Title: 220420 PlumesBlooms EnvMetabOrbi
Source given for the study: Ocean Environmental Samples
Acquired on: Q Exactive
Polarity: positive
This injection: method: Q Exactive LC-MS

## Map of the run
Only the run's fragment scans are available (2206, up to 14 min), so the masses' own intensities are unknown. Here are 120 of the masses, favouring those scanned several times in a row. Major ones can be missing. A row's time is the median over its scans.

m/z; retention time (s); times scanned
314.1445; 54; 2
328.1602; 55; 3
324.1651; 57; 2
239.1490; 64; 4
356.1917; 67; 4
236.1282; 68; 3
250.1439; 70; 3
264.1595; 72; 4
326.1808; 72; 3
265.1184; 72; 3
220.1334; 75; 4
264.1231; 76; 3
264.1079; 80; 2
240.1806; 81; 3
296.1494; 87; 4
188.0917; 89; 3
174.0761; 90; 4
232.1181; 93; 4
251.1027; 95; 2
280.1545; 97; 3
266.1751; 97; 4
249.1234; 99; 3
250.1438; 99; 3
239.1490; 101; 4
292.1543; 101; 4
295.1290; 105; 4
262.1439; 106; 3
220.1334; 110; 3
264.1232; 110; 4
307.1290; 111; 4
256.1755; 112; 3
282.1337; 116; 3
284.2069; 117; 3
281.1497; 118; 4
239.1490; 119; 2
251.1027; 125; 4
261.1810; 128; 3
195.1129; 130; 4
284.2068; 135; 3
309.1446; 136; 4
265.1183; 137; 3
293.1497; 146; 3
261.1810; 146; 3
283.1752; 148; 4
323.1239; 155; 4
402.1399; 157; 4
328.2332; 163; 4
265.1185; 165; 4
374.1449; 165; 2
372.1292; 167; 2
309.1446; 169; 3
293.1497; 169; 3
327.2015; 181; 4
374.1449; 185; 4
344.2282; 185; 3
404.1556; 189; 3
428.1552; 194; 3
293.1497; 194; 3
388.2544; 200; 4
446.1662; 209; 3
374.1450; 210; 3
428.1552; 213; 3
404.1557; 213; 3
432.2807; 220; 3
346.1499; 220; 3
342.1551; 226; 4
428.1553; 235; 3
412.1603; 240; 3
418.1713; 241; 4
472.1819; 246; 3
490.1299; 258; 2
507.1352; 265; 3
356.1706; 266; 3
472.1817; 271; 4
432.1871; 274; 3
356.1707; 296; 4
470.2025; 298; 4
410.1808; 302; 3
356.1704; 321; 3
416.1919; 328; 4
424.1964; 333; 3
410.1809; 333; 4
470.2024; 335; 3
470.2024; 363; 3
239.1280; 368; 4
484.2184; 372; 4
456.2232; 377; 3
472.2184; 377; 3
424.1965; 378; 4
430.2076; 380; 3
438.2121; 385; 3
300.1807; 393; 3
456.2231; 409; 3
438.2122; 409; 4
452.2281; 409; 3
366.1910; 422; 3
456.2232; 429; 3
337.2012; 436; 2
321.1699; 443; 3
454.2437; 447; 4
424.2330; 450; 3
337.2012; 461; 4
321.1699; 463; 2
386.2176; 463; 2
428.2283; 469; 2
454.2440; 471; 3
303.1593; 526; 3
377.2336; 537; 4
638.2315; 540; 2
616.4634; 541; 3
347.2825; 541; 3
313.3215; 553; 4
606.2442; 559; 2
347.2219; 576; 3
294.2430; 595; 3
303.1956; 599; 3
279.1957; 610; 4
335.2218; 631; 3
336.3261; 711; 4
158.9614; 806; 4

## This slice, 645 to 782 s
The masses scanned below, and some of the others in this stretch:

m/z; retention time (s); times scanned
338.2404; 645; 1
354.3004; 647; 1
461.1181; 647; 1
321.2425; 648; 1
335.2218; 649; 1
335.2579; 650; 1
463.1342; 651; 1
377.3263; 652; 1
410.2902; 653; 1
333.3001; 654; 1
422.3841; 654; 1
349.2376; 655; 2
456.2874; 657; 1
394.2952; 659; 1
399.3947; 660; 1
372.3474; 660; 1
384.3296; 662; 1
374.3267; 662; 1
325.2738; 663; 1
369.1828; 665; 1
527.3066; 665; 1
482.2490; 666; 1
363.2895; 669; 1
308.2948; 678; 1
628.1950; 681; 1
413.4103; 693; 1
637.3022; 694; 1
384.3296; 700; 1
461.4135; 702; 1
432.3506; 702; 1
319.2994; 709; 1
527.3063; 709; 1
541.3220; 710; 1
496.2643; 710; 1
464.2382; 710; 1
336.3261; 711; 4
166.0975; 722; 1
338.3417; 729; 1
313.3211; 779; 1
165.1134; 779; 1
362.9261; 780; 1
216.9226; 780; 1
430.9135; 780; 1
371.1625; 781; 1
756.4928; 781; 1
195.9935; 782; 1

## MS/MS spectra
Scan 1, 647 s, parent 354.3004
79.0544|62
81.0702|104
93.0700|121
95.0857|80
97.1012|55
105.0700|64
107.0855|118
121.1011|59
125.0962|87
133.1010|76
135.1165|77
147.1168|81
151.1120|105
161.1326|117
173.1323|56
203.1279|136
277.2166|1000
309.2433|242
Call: Tentatively the lipid FA 21:3;O (C21H36O3, [M+NH4]+).
Peaks: m/z 79.0544 C6H7+ | m/z 81.0702 C6H9+ | m/z 93.0700 C7H9+ | m/z 95.0857 C7H11+ | m/z 97.1012 C7H13+ | m/z 105.0700 C8H9+ | m/z 107.0855 C8H11+ | m/z 121.1011 C9H13+ | m/z 125.0962 C8H13O+ | m/z 133.1010 C10H13+ | m/z 135.1165 C10H15+ | m/z 147.1168 C11H15+ | m/z 151.1120 C10H15O+ | m/z 161.1326 C12H17+ | m/z 173.1323 C13H17+ | m/z 277.2166 C18H29O2+ | m/z 309.2433 C19H33O3+ loss of C2H7N

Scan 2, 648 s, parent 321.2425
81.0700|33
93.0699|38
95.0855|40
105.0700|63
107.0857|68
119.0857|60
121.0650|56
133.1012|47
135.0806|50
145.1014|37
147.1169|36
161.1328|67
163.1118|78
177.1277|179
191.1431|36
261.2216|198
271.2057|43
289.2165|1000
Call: Ion formula C20H33O3+; adduct and structure open.
Peaks: m/z 105.0700 C8H9+ | m/z 107.0857 C8H11+ | m/z 119.0857 C9H11+ | m/z 121.0650 C8H9O+ | m/z 133.1012 C10H13+ loss of C10H20O3 | m/z 135.0806 C9H11O+ loss of C11H22O2 | m/z 161.1328 C12H17+ loss of C8H16O3 | m/z 163.1118 C11H15O+ loss of C9H18O2 | m/z 177.1277 C12H17O+ loss of C8H16O2 | m/z 261.2216 C18H29O+ loss of C2H4O2 | m/z 271.2057 C19H27O+ | m/z 289.2165 C19H29O2+ loss of CH4O

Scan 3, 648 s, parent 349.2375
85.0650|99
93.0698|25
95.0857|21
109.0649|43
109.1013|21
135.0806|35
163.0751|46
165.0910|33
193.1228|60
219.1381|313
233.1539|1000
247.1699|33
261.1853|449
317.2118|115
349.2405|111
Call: Ion formula C21H33O4+; adduct and structure open.
Peaks: m/z 85.0650 C5H9O+ | m/z 109.0649 C7H9O+ | m/z 163.0751 C10H11O2+ loss of C11H22O2 | m/z 193.1228 C12H17O2+ loss of C9H16O2 | m/z 219.1381 C14H19O2+ loss of C7H14O2 | m/z 233.1539 C15H21O2+ loss of C6H12O2 | m/z 261.1853 C17H25O2+ loss of C4H8O2 | m/z 317.2118 C20H29O3+ loss of CH4O | m/z 349.2405 C21H33O4+ precursor

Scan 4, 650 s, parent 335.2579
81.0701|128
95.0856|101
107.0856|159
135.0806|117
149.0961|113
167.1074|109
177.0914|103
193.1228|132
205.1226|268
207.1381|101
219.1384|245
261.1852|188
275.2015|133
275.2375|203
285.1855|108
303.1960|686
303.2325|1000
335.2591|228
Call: Ion formula C21H35O3+; adduct and structure open. A better scan would help confirm this.
Peaks: m/z 81.0701 C6H9+ | m/z 95.0856 C7H11+ | m/z 107.0856 C8H11+ | m/z 135.0806 C9H11O+ | m/z 149.0961 C10H13O+ loss of C11H22O2 | m/z 167.1074 C10H15O2+ loss of C11H20O | m/z 177.0914 C11H13O2+ loss of C10H22O | m/z 193.1228 C12H17O2+ loss of C9H18O | m/z 205.1226 C13H17O2+ loss of C8H18O | m/z 207.1381 C13H19O2+ loss of C8H16O | m/z 219.1384 C14H19O2+ loss of C7H16O | m/z 261.1852 C17H25O2+ loss of C4H10O | m/z 275.2015 C18H27O2+ loss of C3H8O | m/z 275.2375 C19H31O+ loss of C2H4O2 | m/z 303.2325 C20H31O2+ loss of CH4O | m/z 335.2591 C21H35O3+ precursor

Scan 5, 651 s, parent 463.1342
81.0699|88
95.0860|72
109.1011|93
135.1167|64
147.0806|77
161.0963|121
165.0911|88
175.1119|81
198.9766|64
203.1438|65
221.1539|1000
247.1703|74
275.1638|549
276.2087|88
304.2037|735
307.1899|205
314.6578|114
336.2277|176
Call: By mass alone: 165.0911 C10H13O2+, 135.1167 C10H15+, 109.1011 C8H13+, 95.0860 C7H11+, 81.0699 C6H9+.

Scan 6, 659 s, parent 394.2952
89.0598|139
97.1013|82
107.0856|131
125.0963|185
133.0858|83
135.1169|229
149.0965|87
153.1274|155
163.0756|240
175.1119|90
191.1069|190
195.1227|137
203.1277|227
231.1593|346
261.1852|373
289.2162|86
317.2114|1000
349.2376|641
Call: Ion formula C23H40NO4+; adduct and structure open.
Peaks: m/z 97.1013 C7H13+ | m/z 107.0856 C8H11+ | m/z 125.0963 C8H13O+ | m/z 135.1169 C10H15+ | m/z 149.0965 C10H13O+ | m/z 153.1274 C10H17O+ | m/z 163.0756 C10H11O2+ | m/z 175.1119 C12H15O+ | m/z 191.1069 C12H15O2+ | m/z 203.1277 C10H19O4+ loss of C13H21N | m/z 231.1593 C12H23O4+ loss of C11H17N | m/z 261.1852 C17H25O2+ loss of C6H15NO2 | m/z 289.2162 C19H29O2+ loss of C4H11NO2 | m/z 317.2114 C20H29O3+ | m/z 349.2376 C21H33O4+ loss of C2H7N

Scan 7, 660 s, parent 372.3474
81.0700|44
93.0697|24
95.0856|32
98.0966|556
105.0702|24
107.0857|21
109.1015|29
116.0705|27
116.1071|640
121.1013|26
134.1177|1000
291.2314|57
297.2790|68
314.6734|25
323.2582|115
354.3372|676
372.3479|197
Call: C22H46NO3+; most likely C22H45NO3 as [M+H]+. No structure assigned. Class: Fatty Acyls.
Candidates for C22H45NO3 [M+H]+, with the chance of each: N,N-bis(2-hydroxypropyl)hexadecanamide, CCCCCCCCCCCCCCCC(=O)N(CC(C)O)CC(C)O 47% | something else 53%
Peaks: m/z 81.0700 C6H9+ | m/z 98.0966 C6H12N+ | m/z 116.1071 C6H14NO+ | m/z 134.1177 C6H16NO2+ | m/z 297.2790 C19H37O2+ loss of C3H9NO | m/z 354.3372 C22H44NO2+ loss of H2O | m/z 372.3479 C22H46NO3+ precursor

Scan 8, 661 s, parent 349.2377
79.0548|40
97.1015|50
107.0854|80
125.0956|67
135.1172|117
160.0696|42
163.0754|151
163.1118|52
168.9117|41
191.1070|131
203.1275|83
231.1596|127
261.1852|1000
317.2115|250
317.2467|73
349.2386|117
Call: Ion formula C21H33O4+; adduct and structure open.
Peaks: m/z 97.1015 C7H13+ | m/z 107.0854 C8H11+ | m/z 125.0956 C8H13O+ | m/z 135.1172 C10H15+ | m/z 163.0754 C10H11O2+ loss of C11H22O2 | m/z 163.1118 C11H15O+ loss of C10H18O3 | m/z 191.1070 C12H15O2+ loss of C9H18O2 | m/z 203.1275 C10H19O4+ loss of C11H14 | m/z 231.1596 C12H23O4+ loss of C9H10 | m/z 261.1852 C17H25O2+ loss of C4H8O2 | m/z 317.2115 C20H29O3+ loss of CH4O | m/z 349.2386 C21H33O4+ precursor

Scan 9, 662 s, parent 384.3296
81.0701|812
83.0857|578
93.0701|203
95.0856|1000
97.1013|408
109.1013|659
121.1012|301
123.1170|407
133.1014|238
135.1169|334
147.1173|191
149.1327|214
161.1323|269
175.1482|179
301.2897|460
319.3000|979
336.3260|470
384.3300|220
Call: C23H46NOS+; most likely C23H45NOS as [M+H]+. No structure assigned.
Peaks: m/z 81.0701 C6H9+ | m/z 83.0857 C6H11+ | m/z 93.0701 C7H9+ | m/z 95.0856 C7H11+ | m/z 97.1013 C7H13+ | m/z 109.1013 C8H13+ | m/z 121.1012 C9H13+ | m/z 123.1170 C9H15+ | m/z 133.1014 C10H13+ | m/z 135.1169 C10H15+ | m/z 147.1173 C11H15+ | m/z 149.1327 C11H17+ | m/z 161.1323 C12H17+ | m/z 175.1482 C13H19+ | m/z 301.2897 C22H37+ | m/z 319.3000 C22H39O+ | m/z 336.3260 C22H42NO+ loss of CH4S | m/z 384.3300 C23H46NOS+ precursor

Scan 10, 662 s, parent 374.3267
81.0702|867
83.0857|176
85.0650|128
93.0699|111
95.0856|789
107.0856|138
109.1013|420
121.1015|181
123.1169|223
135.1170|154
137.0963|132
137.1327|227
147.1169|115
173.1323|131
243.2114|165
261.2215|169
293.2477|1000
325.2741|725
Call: C21H44NO4+; most likely C21H40O4 as [M+NH4]+. No structure assigned. Class: Fatty Acyls.
Peaks: m/z 81.0702 C6H9+ | m/z 83.0857 C6H11+ | m/z 85.0650 C5H9O+ | m/z 93.0699 C7H9+ | m/z 95.0856 C7H11+ | m/z 107.0856 C8H11+ | m/z 109.1013 C8H13+ | m/z 121.1015 C9H13+ | m/z 123.1169 C9H15+ | m/z 135.1170 C10H15+ | m/z 137.0963 C9H13O+ | m/z 137.1327 C10H17+ | m/z 147.1169 C11H15+ | m/z 173.1323 C13H17+ | m/z 243.2114 C18H27+ | m/z 261.2215 C18H29O+ | m/z 293.2477 C19H33O2+ | m/z 325.2741 C20H37O3+

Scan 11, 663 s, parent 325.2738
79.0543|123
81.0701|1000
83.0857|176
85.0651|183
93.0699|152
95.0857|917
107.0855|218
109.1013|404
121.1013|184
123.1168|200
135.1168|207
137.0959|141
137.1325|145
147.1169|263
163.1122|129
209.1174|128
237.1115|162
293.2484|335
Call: Level 3: related to FA 18:3 ethyl ester, with +H2O (+18.0106 Da). That gives C20H37O3+. The formula is firmer than the structure.
Peaks: m/z 79.0543 C6H7+ | m/z 81.0701 C6H9+ | m/z 83.0857 C6H11+ | m/z 85.0651 C5H9O+ | m/z 93.0699 C7H9+ | m/z 95.0857 C7H11+ | m/z 107.0855 C8H11+ | m/z 109.1013 C8H13+ | m/z 121.1013 C9H13+ | m/z 123.1168 C9H15+ | m/z 135.1168 C10H15+ loss of C10H22O3 | m/z 137.0959 C9H13O+ loss of C11H24O2 | m/z 137.1325 C10H17+ loss of C10H20O3 | m/z 147.1169 C11H15+ | m/z 163.1122 C11H15O+

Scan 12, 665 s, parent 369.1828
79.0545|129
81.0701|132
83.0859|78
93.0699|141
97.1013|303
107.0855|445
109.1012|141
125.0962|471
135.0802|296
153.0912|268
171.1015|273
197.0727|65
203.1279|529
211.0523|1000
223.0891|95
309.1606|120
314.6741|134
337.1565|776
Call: C20H30ClO4+; most likely C20H29ClO4 as [M+H]+. No structure assigned.
Peaks: m/z 79.0545 C6H7+ | m/z 81.0701 C6H9+ | m/z 83.0859 C6H11+ | m/z 93.0699 C7H9+ | m/z 97.1013 C7H13+ | m/z 107.0855 C8H11+ | m/z 109.1012 C8H13+ | m/z 125.0962 C8H13O+ | m/z 135.0802 C9H11O+ | m/z 153.0912 C9H13O2+ | m/z 171.1015 C9H15O3+ loss of C11H15ClO | m/z 197.0727 C11H14ClO+ loss of C9H16O3 | m/z 203.1279 C10H19O4+ loss of C10H11Cl | m/z 211.0523 C11H12ClO2+ loss of C9H18O2 | m/z 223.0891 C13H16ClO+ loss of C7H14O3 | m/z 337.1565 C19H26ClO3+ loss of CH4O

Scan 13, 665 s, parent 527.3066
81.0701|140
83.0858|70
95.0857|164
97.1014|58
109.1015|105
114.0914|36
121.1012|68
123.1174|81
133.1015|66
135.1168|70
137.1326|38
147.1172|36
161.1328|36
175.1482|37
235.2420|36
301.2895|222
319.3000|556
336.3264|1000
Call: Ion C23H42F3N4O6+; neutral C23H41F3N4O6, RDBE 4; structure open.
Peaks: m/z 81.0701 C6H9+ | m/z 83.0858 C6H11+ | m/z 95.0857 C7H11+ | m/z 97.1014 C7H13+ | m/z 109.1015 C8H13+ | m/z 121.1012 C9H13+ | m/z 123.1174 C9H15+ | m/z 135.1168 C10H15+ | m/z 336.3264 C22H42NO+ loss of CF3N3O5

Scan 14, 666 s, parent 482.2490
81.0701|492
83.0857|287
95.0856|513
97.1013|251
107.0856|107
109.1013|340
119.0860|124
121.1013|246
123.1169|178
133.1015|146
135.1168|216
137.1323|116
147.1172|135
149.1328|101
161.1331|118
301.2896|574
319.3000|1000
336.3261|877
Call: By mass alone: 161.1331 C12H17+, 149.1328 C11H17+, 147.1172 C11H15+, 137.1323 C10H17+, 135.1168 C10H15+, 133.1015 C10H13+, 123.1169 C9H15+, 121.1013 C9H13+, 119.0860 C9H11+, 109.1013 C8H13+, 107.0856 C8H11+, 97.1013 C7H13+, 95.0856 C7H11+, 83.0857 C6H11+, 81.0701 C6H9+.

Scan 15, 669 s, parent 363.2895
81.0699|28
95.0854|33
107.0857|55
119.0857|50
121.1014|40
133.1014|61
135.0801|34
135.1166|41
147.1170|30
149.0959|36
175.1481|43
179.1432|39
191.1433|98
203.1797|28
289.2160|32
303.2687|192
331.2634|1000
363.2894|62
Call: Ion formula C23H39O3+; adduct and structure open.
Peaks: m/z 107.0857 C8H11+ | m/z 119.0857 C9H11+ | m/z 121.1014 C9H13+ | m/z 133.1014 C10H13+ | m/z 135.1166 C10H15+ | m/z 175.1481 C13H19+ loss of C10H20O3 | m/z 191.1433 C13H19O+ loss of C10H20O2 | m/z 303.2687 C21H35O+ loss of C2H4O2 | m/z 331.2634 C22H35O2+ loss of CH4O | m/z 363.2894 C23H39O3+ precursor

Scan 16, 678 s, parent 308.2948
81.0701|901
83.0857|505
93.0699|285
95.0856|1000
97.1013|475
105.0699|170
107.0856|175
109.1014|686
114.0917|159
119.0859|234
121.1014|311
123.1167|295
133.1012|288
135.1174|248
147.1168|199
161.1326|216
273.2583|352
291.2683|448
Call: Tentatively the lipid FA 20:2 amide (C20H37NO, [M+H]+).
Peaks: m/z 81.0701 C6H9+ | m/z 83.0857 C6H11+ | m/z 93.0699 C7H9+ | m/z 95.0856 C7H11+ | m/z 97.1013 C7H13+ | m/z 105.0699 C8H9+ | m/z 107.0856 C8H11+ | m/z 109.1014 C8H13+ loss of C12H25NO | m/z 114.0917 C6H12NO+ loss of C14H26 | m/z 119.0859 C9H11+ | m/z 121.1014 C9H13+ loss of C11H25NO | m/z 123.1167 C9H15+ loss of C11H23NO | m/z 133.1012 C10H13+ | m/z 135.1174 C10H15+ loss of C10H23NO | m/z 147.1168 C11H15+ | m/z 161.1326 C12H17+ | m/z 273.2583 C20H33+ loss of H2O + NH3 | m/z 291.2683 C20H35O+ loss of NH3

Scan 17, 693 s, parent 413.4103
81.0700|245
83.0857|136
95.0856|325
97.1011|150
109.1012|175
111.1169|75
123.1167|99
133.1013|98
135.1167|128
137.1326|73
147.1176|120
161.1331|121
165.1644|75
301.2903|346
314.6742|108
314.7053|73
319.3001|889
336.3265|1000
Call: By mass alone: 165.1644 C12H21+, 161.1331 C12H17+, 137.1326 C10H17+, 135.1167 C10H15+, 133.1013 C10H13+, 123.1167 C9H15+, 111.1169 C8H15+, 109.1012 C8H13+, 97.1011 C7H13+, 95.0856 C7H11+, 83.0857 C6H11+, 81.0700 C6H9+.

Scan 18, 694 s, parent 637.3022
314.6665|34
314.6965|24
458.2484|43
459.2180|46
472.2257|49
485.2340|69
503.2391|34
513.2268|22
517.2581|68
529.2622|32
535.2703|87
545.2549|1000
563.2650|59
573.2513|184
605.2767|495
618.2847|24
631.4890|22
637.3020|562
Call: C37H41N4O6+; most likely C37H40N4O6 as [M+H]+. No structure assigned. Class: Tetrapyrroles and derivatives.
Candidates for C37H40N4O6 [M+H]+, with the chance of each: C=Cc1c(C)c2cc3nc(c(CC(=O)OC)c4nc(cc5[nH]c(cc1[nH]2)c(C)c5CC)C(C)=C4C(=O)OC)C(=CCC(=O)OC)C3C 26% | C=Cc1c(C)c2cc3nc(c(CCC(=O)OC)c4nc(cc5[nH]c(cc1[nH]2)c(C)c5CC)C(C)=C4C(=O)OC)C(CCC(=O)O)=C3C 3% | something else 71%
Peaks: m/z 458.2484 C33H32NO+ loss of C4H9N3O5 | m/z 517.2581 C32H37O6+ loss of C5H4N4 | m/z 535.2703 C33H35N4O3+ loss of C4H6O3 | m/z 545.2549 C34H33N4O3+ loss of C3H8O3 | m/z 563.2650 C34H35N4O4+ loss of C3H6O2 | m/z 573.2513 C35H33N4O4+ | m/z 605.2767 C36H37N4O5+ loss of CH4O | m/z 637.3020 C37H41N4O6+ precursor

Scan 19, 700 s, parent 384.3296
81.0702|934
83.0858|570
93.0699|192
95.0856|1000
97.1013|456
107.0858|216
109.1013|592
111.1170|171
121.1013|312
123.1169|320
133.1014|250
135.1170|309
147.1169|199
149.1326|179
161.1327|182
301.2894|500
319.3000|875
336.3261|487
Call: C23H46NOS+; most likely C23H45NOS as [M+H]+. No structure assigned.
Peaks: m/z 81.0702 C6H9+ | m/z 83.0858 C6H11+ | m/z 93.0699 C7H9+ | m/z 95.0856 C7H11+ | m/z 97.1013 C7H13+ | m/z 107.0858 C8H11+ | m/z 109.1013 C8H13+ | m/z 111.1170 C8H15+ | m/z 121.1013 C9H13+ | m/z 123.1169 C9H15+ | m/z 133.1014 C10H13+ | m/z 135.1170 C10H15+ | m/z 147.1169 C11H15+ | m/z 149.1326 C11H17+ | m/z 161.1327 C12H17+ | m/z 301.2894 C22H37+ | m/z 319.3000 C22H39O+ | m/z 336.3261 C22H42NO+ loss of CH4S

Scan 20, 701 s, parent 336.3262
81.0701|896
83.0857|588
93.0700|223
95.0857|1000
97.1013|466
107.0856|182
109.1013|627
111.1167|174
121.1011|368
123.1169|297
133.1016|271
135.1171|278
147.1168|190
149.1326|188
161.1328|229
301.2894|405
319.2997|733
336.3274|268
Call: Ion formula C22H42NO+; adduct and structure open.
Peaks: m/z 81.0701 C6H9+ | m/z 83.0857 C6H11+ | m/z 93.0700 C7H9+ | m/z 95.0857 C7H11+ | m/z 97.1013 C7H13+ | m/z 107.0856 C8H11+ | m/z 109.1013 C8H13+ | m/z 111.1167 C8H15+ | m/z 121.1011 C9H13+ | m/z 123.1169 C9H15+ | m/z 133.1016 C10H13+ | m/z 135.1171 C10H15+ | m/z 147.1168 C11H15+ | m/z 149.1326 C11H17+ loss of C11H25NO | m/z 161.1328 C12H17+ | m/z 301.2894 C22H37+ loss of H2O + NH3 | m/z 319.2997 C22H39O+ loss of NH3 | m/z 336.3274 C22H42NO+ precursor

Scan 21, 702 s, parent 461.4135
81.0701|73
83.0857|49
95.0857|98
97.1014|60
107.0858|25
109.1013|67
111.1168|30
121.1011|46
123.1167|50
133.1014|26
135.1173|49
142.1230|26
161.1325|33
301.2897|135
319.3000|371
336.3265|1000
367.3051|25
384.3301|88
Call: By mass alone: 109.1013 C8H13+, 97.1014 C7H13+, 95.0857 C7H11+, 81.0701 C6H9+.

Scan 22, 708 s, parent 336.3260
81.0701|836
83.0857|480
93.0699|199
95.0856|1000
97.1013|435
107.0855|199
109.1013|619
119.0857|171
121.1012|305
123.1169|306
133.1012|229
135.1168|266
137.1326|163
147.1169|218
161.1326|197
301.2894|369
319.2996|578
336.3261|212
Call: Ion formula C22H42NO+; adduct and structure open.
Peaks: m/z 81.0701 C6H9+ | m/z 83.0857 C6H11+ | m/z 93.0699 C7H9+ | m/z 95.0856 C7H11+ | m/z 97.1013 C7H13+ | m/z 107.0855 C8H11+ | m/z 109.1013 C8H13+ | m/z 119.0857 C9H11+ | m/z 121.1012 C9H13+ | m/z 123.1169 C9H15+ | m/z 133.1012 C10H13+ | m/z 135.1168 C10H15+ | m/z 137.1326 C10H17+ loss of C12H25NO | m/z 147.1169 C11H15+ | m/z 161.1326 C12H17+ | m/z 301.2894 C22H37+ loss of H2O + NH3 | m/z 319.2996 C22H39O+ loss of NH3 | m/z 336.3261 C22H42NO+ precursor

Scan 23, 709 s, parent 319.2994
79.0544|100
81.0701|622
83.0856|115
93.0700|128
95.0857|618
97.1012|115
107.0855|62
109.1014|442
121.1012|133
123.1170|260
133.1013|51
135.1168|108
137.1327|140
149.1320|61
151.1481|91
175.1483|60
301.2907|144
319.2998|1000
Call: Ion formula C22H39O+; adduct and structure open. Class: Fatty Acyls.
Peaks: m/z 79.0544 C6H7+ | m/z 81.0701 C6H9+ | m/z 83.0856 C6H11+ | m/z 93.0700 C7H9+ | m/z 95.0857 C7H11+ | m/z 97.1012 C7H13+ | m/z 107.0855 C8H11+ | m/z 109.1014 C8H13+ | m/z 121.1012 C9H13+ loss of C13H26O | m/z 123.1170 C9H15+ loss of C13H24O | m/z 133.1013 C10H13+ loss of C12H26O | m/z 135.1168 C10H15+ loss of C12H24O | m/z 137.1327 C10H17+ loss of C12H22O | m/z 149.1320 C11H17+ loss of C11H22O | m/z 151.1481 C11H19+ loss of C11H20O | m/z 175.1483 C13H19+ loss of C9H20O | m/z 319.2998 C22H39O+ precursor

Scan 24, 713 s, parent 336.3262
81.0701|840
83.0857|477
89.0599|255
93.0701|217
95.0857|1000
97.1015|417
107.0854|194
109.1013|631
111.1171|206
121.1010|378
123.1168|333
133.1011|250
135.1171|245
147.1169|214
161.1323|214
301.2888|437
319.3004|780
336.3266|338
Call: Ion formula C22H42NO+; adduct and structure open.
Peaks: m/z 81.0701 C6H9+ | m/z 83.0857 C6H11+ | m/z 93.0701 C7H9+ | m/z 95.0857 C7H11+ | m/z 97.1015 C7H13+ | m/z 107.0854 C8H11+ | m/z 109.1013 C8H13+ | m/z 111.1171 C8H15+ | m/z 121.1010 C9H13+ | m/z 123.1168 C9H15+ | m/z 133.1011 C10H13+ | m/z 135.1171 C10H15+ | m/z 147.1169 C11H15+ | m/z 161.1323 C12H17+ | m/z 301.2888 C22H37+ loss of H2O + NH3 | m/z 319.3004 C22H39O+ loss of NH3 | m/z 336.3266 C22H42NO+ precursor

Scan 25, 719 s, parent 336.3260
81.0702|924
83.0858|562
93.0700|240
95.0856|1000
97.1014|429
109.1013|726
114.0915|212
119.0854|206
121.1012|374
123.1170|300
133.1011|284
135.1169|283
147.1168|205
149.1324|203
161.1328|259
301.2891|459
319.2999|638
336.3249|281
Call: C22H42NO+; most likely C22H41NO as [M+H]+. No structure assigned.
Peaks: m/z 81.0702 C6H9+ | m/z 83.0858 C6H11+ | m/z 93.0700 C7H9+ | m/z 95.0856 C7H11+ | m/z 97.1014 C7H13+ | m/z 109.1013 C8H13+ | m/z 114.0915 C6H12NO+ | m/z 119.0854 C9H11+ | m/z 121.1012 C9H13+ | m/z 123.1170 C9H15+ | m/z 133.1011 C10H13+ | m/z 135.1169 C10H15+ | m/z 147.1168 C11H15+ | m/z 149.1324 C11H17+ loss of C11H25NO | m/z 161.1328 C12H17+ | m/z 301.2891 C22H37+ loss of H2O + NH3 | m/z 319.2999 C22H39O+ loss of NH3 | m/z 336.3249 C22H42NO+ precursor

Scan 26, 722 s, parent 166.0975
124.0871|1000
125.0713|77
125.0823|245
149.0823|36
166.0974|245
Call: C8H12N3O+; most likely C8H11N3O as [M+H]+. No structure assigned. Class: Organonitrogen compounds.
Candidates for C8H11N3O [M+H]+, with the chance of each: N-(2,5-dimethylpyrimidin-4-yl)acetamide, CC(=O)Nc1nc(C)ncc1C (in silico) 8% | N-(2,6-dimethylpyrimidin-4-yl)acetamide, CC(=O)Nc1cc(C)nc(C)n1 (in silico) 6% | N-(4,6-dimethylpyrimidin-2-yl)acetamide, CC(=O)Nc1nc(C)cc(C)n1 6% | something else 80%
Peaks: m/z 124.0871 C6H10N3+ loss of C2H2O | m/z 125.0713 C6H9N2O+ loss of C2H3N | m/z 166.0974 C8H12N3O+ precursor

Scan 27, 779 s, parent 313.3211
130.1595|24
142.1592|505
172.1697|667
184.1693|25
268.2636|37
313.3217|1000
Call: C19H41N2O+; most likely C19H40N2O as [M+H]+. No structure assigned. Class: Carboxylic acids and derivatives.
Candidates for C19H40N2O [M+H]+, with the chance of each: CCCCCCCCNCCC(=O)NCCCCCCCC (in silico) 10% | something else 90%
Peaks: m/z 142.1592 C9H20N+ loss of C10H21NO | m/z 172.1697 C10H22NO+ loss of C9H19N | m/z 268.2636 C17H34NO+ loss of C2H7N | m/z 313.3217 C19H41N2O+ precursor

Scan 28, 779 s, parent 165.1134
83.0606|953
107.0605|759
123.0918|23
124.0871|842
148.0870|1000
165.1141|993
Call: Ion formula C8H13N4+; adduct and structure open.
Peaks: m/z 83.0606 C4H7N2+ loss of C4H6N2 | m/z 107.0605 C6H7N2+ loss of C2H6N2 | m/z 124.0871 C6H10N3+ loss of C2H3N | m/z 148.0870 C8H10N3+ loss of NH3 | m/z 165.1141 C8H13N4+ precursor

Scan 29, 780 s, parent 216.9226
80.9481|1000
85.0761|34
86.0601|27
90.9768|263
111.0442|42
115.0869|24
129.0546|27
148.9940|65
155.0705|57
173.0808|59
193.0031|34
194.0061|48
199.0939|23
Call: Probably not a sample metabolite as such: salt cluster ion, C2H2O4ClNa4+.

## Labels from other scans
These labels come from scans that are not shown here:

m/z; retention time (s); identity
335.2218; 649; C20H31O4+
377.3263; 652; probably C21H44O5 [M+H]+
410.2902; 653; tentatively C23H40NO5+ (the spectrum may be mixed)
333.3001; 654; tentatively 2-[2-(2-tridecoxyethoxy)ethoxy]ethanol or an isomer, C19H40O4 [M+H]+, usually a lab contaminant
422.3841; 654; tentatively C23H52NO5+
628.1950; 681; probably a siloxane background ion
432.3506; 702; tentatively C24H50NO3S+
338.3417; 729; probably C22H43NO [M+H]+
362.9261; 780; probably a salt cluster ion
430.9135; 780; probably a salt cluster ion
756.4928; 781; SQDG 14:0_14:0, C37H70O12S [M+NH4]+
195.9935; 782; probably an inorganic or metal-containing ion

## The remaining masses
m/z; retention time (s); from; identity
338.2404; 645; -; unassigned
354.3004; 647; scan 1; tentatively FA 21:3;O, C21H36O3 [M+NH4]+
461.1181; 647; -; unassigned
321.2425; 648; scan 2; C20H33O3+
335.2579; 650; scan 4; probably C21H35O3+
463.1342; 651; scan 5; unassigned
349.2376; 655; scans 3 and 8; C21H33O4+
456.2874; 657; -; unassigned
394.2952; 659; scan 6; C23H40NO4+
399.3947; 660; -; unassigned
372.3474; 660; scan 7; probably C22H45NO3 [M+H]+
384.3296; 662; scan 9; probably C23H45NOS [M+H]+
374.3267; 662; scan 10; probably C21H40O4 [M+NH4]+
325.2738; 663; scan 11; C20H37O3+
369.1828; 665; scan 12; probably C20H29ClO4 [M+H]+
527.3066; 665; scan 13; C23H42F3N4O6+
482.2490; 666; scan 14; unassigned
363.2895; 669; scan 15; C23H39O3+
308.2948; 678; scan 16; tentatively FA 20:2 amide, C20H37NO [M+H]+
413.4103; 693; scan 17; unassigned
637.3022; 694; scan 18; probably C37H40N4O6 [M+H]+
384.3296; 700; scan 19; probably C23H45NOS [M+H]+
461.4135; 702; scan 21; unassigned
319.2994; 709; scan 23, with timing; probably [M+H-NH3]+ of the molecule that gives 336.3261 (C22H41NO)
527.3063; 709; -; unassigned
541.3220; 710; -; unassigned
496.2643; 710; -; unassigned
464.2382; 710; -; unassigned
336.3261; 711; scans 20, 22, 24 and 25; probably C22H41NO [M+H]+
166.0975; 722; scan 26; probably C8H11N3O [M+H]+
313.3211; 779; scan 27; probably C19H40N2O [M+H]+
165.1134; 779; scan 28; C8H13N4+
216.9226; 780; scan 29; probably a salt cluster ion
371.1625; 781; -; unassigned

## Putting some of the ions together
- At 711 s, 2 masses probably come from one molecule, C22H41NO: 336.3261 [M+H]+ and 319.2994 [M+H-NH3]+.